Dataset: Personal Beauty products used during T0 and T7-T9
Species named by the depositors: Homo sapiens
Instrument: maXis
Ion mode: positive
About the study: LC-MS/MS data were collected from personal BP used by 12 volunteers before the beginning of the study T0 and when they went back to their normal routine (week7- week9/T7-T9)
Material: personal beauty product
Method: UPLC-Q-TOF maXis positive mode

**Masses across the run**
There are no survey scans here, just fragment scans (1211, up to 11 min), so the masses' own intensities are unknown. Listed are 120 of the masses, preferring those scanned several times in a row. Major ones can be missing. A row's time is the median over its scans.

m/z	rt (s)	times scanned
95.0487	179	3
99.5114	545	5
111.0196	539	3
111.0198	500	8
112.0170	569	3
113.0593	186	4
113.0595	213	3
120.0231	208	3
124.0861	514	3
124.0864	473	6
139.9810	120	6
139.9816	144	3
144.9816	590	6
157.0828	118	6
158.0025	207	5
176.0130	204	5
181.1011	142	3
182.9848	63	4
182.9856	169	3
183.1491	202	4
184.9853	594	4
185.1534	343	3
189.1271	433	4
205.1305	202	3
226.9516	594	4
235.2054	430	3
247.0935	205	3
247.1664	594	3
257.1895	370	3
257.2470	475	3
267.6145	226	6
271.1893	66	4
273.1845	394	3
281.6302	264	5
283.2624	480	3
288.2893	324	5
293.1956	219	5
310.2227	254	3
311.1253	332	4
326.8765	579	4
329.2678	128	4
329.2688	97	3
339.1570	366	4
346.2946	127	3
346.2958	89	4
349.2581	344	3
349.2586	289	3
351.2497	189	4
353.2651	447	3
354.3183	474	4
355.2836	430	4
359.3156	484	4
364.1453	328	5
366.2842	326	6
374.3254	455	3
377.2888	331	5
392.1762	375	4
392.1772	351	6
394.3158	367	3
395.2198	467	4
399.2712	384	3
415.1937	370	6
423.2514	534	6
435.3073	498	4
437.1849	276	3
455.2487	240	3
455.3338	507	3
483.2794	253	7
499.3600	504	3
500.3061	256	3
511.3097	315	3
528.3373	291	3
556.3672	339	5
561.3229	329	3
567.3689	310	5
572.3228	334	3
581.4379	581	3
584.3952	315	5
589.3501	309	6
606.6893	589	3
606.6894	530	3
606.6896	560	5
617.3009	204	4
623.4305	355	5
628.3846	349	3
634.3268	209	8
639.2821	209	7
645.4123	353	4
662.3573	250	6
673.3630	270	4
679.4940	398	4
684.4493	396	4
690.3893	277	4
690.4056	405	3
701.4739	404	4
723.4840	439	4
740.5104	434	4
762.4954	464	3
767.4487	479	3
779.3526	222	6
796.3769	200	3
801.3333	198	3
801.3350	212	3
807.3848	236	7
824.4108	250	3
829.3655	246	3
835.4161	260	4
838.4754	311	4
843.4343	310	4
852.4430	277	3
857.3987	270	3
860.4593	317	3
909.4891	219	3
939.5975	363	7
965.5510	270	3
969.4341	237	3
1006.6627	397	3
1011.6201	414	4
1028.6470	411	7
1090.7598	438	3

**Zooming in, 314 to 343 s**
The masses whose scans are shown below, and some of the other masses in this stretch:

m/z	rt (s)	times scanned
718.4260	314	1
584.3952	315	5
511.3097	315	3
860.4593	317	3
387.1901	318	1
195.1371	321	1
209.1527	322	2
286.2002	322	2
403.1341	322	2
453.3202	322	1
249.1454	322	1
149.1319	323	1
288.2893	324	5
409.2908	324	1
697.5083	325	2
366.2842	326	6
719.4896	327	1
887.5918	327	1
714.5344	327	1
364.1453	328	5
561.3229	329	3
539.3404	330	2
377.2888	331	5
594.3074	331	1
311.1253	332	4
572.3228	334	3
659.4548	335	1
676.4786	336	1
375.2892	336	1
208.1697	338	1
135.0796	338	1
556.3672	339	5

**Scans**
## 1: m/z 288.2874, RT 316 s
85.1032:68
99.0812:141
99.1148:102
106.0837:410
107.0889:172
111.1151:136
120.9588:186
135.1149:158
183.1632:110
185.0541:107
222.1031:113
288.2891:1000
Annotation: Tentative composition C17H38NO2+. This scan alone may not settle the call. Much of the strong signal is not assigned to this ion.

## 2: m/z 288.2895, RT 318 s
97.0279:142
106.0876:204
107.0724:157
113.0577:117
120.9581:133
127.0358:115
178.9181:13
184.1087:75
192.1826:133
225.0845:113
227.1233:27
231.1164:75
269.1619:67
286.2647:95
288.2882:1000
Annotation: Tentative composition C17H38NO2+. This scan alone may not settle the call.

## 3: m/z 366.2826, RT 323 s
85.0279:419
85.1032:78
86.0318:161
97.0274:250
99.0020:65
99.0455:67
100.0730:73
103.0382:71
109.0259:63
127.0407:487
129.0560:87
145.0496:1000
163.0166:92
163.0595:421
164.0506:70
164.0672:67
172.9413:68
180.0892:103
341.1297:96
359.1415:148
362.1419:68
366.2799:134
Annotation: Ion C18H40NO6+, likely [M+NH4]+ of C18H36O6; structure open. This scan alone may not settle the call.
Candidates for C18H36O6 [M+NH4]+, with the chance of each:
  Lauryl glucoside, CCCCCCCCCCCCOC1OC(CO)C(O)C(O)C1O: 0.39
  4-dodecoxy-6-(hydroxymethyl)oxane-2,3,5-triol, CCCCCCCCCCCCOC1C(O)C(O)OC(CO)C1O: 0.06
  3-dodecoxy-6-(hydroxymethyl)oxane-2,4,5-triol, CCCCCCCCCCCCOC1C(O)OC(CO)C(O)C1O: 0.04
  other: 0.51

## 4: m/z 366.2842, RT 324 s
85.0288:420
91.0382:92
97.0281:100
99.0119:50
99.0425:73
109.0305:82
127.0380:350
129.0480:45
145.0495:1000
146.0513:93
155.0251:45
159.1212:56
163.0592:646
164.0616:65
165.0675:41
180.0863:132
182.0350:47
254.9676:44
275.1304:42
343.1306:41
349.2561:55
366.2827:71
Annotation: Ion C18H40NO6+, likely [M+NH4]+ of C18H36O6; structure open. Class: Fatty Acyls.
Candidates for C18H36O6 [M+NH4]+, with the chance of each:
  Lauryl glucoside, CCCCCCCCCCCCOC1OC(CO)C(O)C(O)C1O: 0.38
  2-dodecan-4-yloxy-6-(hydroxymethyl)oxane-3,4,5-triol, CCCCCCCCC(CCC)OC1OC(CO)C(O)C(O)C1O: 0.04
  other: 0.58

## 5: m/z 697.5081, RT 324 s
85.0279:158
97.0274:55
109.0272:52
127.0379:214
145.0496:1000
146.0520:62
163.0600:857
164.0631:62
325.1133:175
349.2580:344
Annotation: Elutes with scan 3, and together they fit one molecule, C18H36O6, as [M+NH4]+ there and [2M+H]+ here. So this ion is probably C36H73O12+.

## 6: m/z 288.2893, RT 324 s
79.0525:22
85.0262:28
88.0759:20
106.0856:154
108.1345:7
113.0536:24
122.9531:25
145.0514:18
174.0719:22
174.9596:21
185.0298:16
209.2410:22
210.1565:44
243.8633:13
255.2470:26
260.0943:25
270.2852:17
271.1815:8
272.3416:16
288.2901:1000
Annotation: Tentative composition C17H38NO2+.

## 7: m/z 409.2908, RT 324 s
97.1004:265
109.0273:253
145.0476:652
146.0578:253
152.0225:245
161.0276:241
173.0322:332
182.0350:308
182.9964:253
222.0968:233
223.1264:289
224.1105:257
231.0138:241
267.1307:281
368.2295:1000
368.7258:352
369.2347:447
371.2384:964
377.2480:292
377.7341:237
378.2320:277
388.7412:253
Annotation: Low-mass fragments fit 97.1004 C7H13+.

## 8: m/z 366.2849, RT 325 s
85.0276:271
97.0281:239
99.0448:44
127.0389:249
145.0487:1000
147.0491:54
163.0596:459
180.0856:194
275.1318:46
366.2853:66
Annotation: Ion C18H40NO6+, likely [M+NH4]+ of C18H36O6; structure open. Class: Fatty Acyls.
Candidates for C18H36O6 [M+NH4]+, with the chance of each:
  Lauryl glucoside, CCCCCCCCCCCCOC1OC(CO)C(O)C(O)C1O: 0.38
  2-dodecan-4-yloxy-6-(hydroxymethyl)oxane-3,4,5-triol, CCCCCCCCC(CCC)OC1OC(CO)C(O)C(O)C1O: 0.04
  other: 0.58

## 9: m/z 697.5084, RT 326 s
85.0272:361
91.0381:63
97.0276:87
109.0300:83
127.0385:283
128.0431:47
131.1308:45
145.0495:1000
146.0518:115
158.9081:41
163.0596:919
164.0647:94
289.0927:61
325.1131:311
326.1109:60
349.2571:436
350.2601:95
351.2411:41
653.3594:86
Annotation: Comes out with scan 3, and together they fit one molecule, C18H36O6, as [M+NH4]+ there and [2M+H]+ here. So this ion is probably C36H73O12+.

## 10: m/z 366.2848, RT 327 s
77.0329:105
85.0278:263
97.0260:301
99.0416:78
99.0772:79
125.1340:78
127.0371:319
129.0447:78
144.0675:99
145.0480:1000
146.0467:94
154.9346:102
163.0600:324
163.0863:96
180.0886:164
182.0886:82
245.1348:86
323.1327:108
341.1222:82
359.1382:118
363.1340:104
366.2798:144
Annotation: Ion C18H40NO6+, likely [M+NH4]+ of C18H36O6; structure open. Class: Fatty Acyls.
Candidates for C18H36O6 [M+NH4]+, with the chance of each:
  Lauryl glucoside, CCCCCCCCCCCCOC1OC(CO)C(O)C(O)C1O: 0.49
  4-dodecoxy-6-(hydroxymethyl)oxane-2,3,5-triol, CCCCCCCCCCCCOC1C(O)C(O)OC(CO)C1O: 0.08
  3-dodecoxy-6-(hydroxymethyl)oxane-2,4,5-triol, CCCCCCCCCCCCOC1C(O)OC(CO)C(O)C1O: 0.05
  other: 0.38

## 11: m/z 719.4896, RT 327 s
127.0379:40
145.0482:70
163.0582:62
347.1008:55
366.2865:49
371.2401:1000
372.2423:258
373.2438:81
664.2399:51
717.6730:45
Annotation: Appears at about the same time as scan 3, and together they fit one molecule, C18H36O6, as [M+NH4]+ there and [2M+Na]+ here. That would make the ion C36H72NaO12+.

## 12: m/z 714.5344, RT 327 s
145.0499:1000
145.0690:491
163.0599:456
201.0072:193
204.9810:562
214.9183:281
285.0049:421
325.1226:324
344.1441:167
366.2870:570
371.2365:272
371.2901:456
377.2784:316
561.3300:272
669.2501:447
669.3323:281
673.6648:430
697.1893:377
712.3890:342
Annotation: Appears at about the same time as scan 3, and the two masses fit one molecule, C18H36O6, as [M+NH4]+ there and [2M+NH4]+ here. The ion is then C36H76NO12+.

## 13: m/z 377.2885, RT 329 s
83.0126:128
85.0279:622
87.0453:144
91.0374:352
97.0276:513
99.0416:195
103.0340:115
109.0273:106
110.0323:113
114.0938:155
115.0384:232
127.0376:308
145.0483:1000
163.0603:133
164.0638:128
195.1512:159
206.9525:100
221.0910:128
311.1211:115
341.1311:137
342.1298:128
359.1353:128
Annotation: Low-mass fragments fit 87.0453 C4H7O2+, 83.0126 C4H3O2+.

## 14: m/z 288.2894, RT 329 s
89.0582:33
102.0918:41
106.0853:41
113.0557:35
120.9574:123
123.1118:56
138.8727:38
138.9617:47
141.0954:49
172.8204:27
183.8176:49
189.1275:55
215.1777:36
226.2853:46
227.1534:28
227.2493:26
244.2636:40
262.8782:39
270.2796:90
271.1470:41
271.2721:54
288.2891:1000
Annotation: Precursor loses H2O to 270.2796. Tentative composition C17H38NO2+.

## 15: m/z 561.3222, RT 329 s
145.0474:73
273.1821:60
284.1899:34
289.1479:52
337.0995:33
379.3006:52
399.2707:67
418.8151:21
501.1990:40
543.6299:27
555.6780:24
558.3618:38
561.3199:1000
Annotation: Precursor loses C6H10O5 to 399.2707. Ion formula C26H50NaO11+; adduct and structure open. Another ion of the same compound would help confirm this.

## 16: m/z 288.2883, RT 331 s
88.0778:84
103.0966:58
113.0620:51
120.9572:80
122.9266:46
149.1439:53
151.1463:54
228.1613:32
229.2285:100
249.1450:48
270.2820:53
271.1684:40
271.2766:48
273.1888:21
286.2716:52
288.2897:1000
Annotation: Tentative composition C17H38NO2+. This scan alone may not settle the call.

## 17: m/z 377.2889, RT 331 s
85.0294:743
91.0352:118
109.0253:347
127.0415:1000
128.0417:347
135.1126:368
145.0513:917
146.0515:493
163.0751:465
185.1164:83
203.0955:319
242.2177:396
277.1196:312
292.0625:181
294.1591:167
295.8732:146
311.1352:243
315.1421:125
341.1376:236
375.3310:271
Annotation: Tentative composition C20H41O6+. Much of the strong signal is not assigned to this ion.

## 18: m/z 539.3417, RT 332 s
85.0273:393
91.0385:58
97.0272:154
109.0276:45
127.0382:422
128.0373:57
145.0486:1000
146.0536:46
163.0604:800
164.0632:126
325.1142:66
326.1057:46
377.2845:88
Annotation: Ion C26H51O11+, likely [M+H]+ of C26H50O11; structure open. Class: Fatty Acyls.
Candidates for C26H50O11 [M+H]+, with the chance of each:
  CCCCCCCCCCCCCCOC1OC(CO)C(OC2OC(CO)C(O)C(O)C2O)C(O)C1O: 0.05
  CCCCCCCCCCCCCCOC1OC(COC2OC(CO)C(O)C(O)C2O)C(O)C(O)C1O: 0.04
  CCCCCCCCCCCCCCOC1OC(CO)C(O)C(O)C1OC1OC(CO)C(O)C(O)C1O: 0.04
  other: 0.87

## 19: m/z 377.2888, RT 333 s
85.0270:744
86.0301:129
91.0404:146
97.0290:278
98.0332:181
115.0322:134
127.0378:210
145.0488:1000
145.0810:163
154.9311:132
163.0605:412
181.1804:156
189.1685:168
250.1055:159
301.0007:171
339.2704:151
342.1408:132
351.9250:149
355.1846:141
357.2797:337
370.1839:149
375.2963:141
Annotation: Tentative composition C20H41O6+. Much of the strong signal is not assigned to this ion.

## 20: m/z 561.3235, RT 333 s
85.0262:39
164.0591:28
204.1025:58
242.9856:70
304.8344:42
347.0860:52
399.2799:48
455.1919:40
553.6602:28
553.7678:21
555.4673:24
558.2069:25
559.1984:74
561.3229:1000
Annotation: Elutes with scan 18, and together they fit one molecule, C26H50O11, as [M+H]+ there and [M+Na]+ here. The ion is then C26H50NaO11+.

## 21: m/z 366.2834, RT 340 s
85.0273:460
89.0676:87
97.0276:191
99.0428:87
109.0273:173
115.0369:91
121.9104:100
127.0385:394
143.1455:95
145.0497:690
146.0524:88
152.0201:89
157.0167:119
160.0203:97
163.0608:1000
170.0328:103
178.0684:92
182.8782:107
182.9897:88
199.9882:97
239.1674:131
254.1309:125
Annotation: Tentative composition C18H40NO6+.
Candidates for C18H36O6 [M+NH4]+, with the chance of each:
  Lauryl glucoside, CCCCCCCCCCCCOC1OC(CO)C(O)C(O)C1O: 0.46
  other: 0.54

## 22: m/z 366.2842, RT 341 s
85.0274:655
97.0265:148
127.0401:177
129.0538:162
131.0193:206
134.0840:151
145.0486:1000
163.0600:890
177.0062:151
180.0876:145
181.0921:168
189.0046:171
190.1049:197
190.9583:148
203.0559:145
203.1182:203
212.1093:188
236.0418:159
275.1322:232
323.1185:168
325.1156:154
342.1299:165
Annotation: Ion C18H40NO6+, likely [M+NH4]+ of C18H36O6; structure open.

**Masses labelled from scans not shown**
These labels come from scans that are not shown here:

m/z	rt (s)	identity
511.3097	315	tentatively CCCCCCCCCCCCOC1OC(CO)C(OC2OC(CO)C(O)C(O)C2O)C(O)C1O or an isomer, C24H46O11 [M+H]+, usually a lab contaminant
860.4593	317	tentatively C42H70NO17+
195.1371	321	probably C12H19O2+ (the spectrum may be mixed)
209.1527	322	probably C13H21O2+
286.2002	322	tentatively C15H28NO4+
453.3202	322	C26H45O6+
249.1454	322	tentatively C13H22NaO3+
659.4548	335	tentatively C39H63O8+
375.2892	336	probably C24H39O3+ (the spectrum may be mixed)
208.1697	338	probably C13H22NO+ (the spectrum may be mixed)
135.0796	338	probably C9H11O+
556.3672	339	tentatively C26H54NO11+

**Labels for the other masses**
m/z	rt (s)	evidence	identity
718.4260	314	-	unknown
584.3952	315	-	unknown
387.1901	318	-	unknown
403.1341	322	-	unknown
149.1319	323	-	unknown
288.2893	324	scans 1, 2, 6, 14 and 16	tentatively C17H38NO2+ (the spectrum may be mixed)
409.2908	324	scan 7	unknown
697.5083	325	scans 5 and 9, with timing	probably [2M+H]+ of the molecule that gives 366.2842 (C18H36O6)
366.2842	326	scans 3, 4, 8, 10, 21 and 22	probably C18H36O6 [M+NH4]+
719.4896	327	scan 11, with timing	probably [2M+Na]+ of the molecule that gives 366.2842 (C18H36O6)
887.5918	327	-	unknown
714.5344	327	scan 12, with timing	probably [2M+NH4]+ of the molecule that gives 366.2842 (C18H36O6)
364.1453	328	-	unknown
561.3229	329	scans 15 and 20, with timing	probably [M+Na]+ of the molecule that gives 539.3404 (C26H50O11)
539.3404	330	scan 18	probably C26H50O11 [M+H]+
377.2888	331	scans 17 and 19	tentatively C20H41O6+ (the spectrum may be mixed)
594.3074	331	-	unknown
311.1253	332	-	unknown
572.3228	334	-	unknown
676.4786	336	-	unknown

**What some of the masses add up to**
- At 326 s, 4 masses probably come from one molecule, C18H36O6: 366.2842 [M+NH4]+, 697.5083 [2M+H]+, 719.4896 [2M+Na]+ and 714.5344 [2M+NH4]+.
- At 330 s, 2 masses probably come from one molecule, C26H50O11: 539.3404 [M+H]+ and 561.3229 [M+Na]+.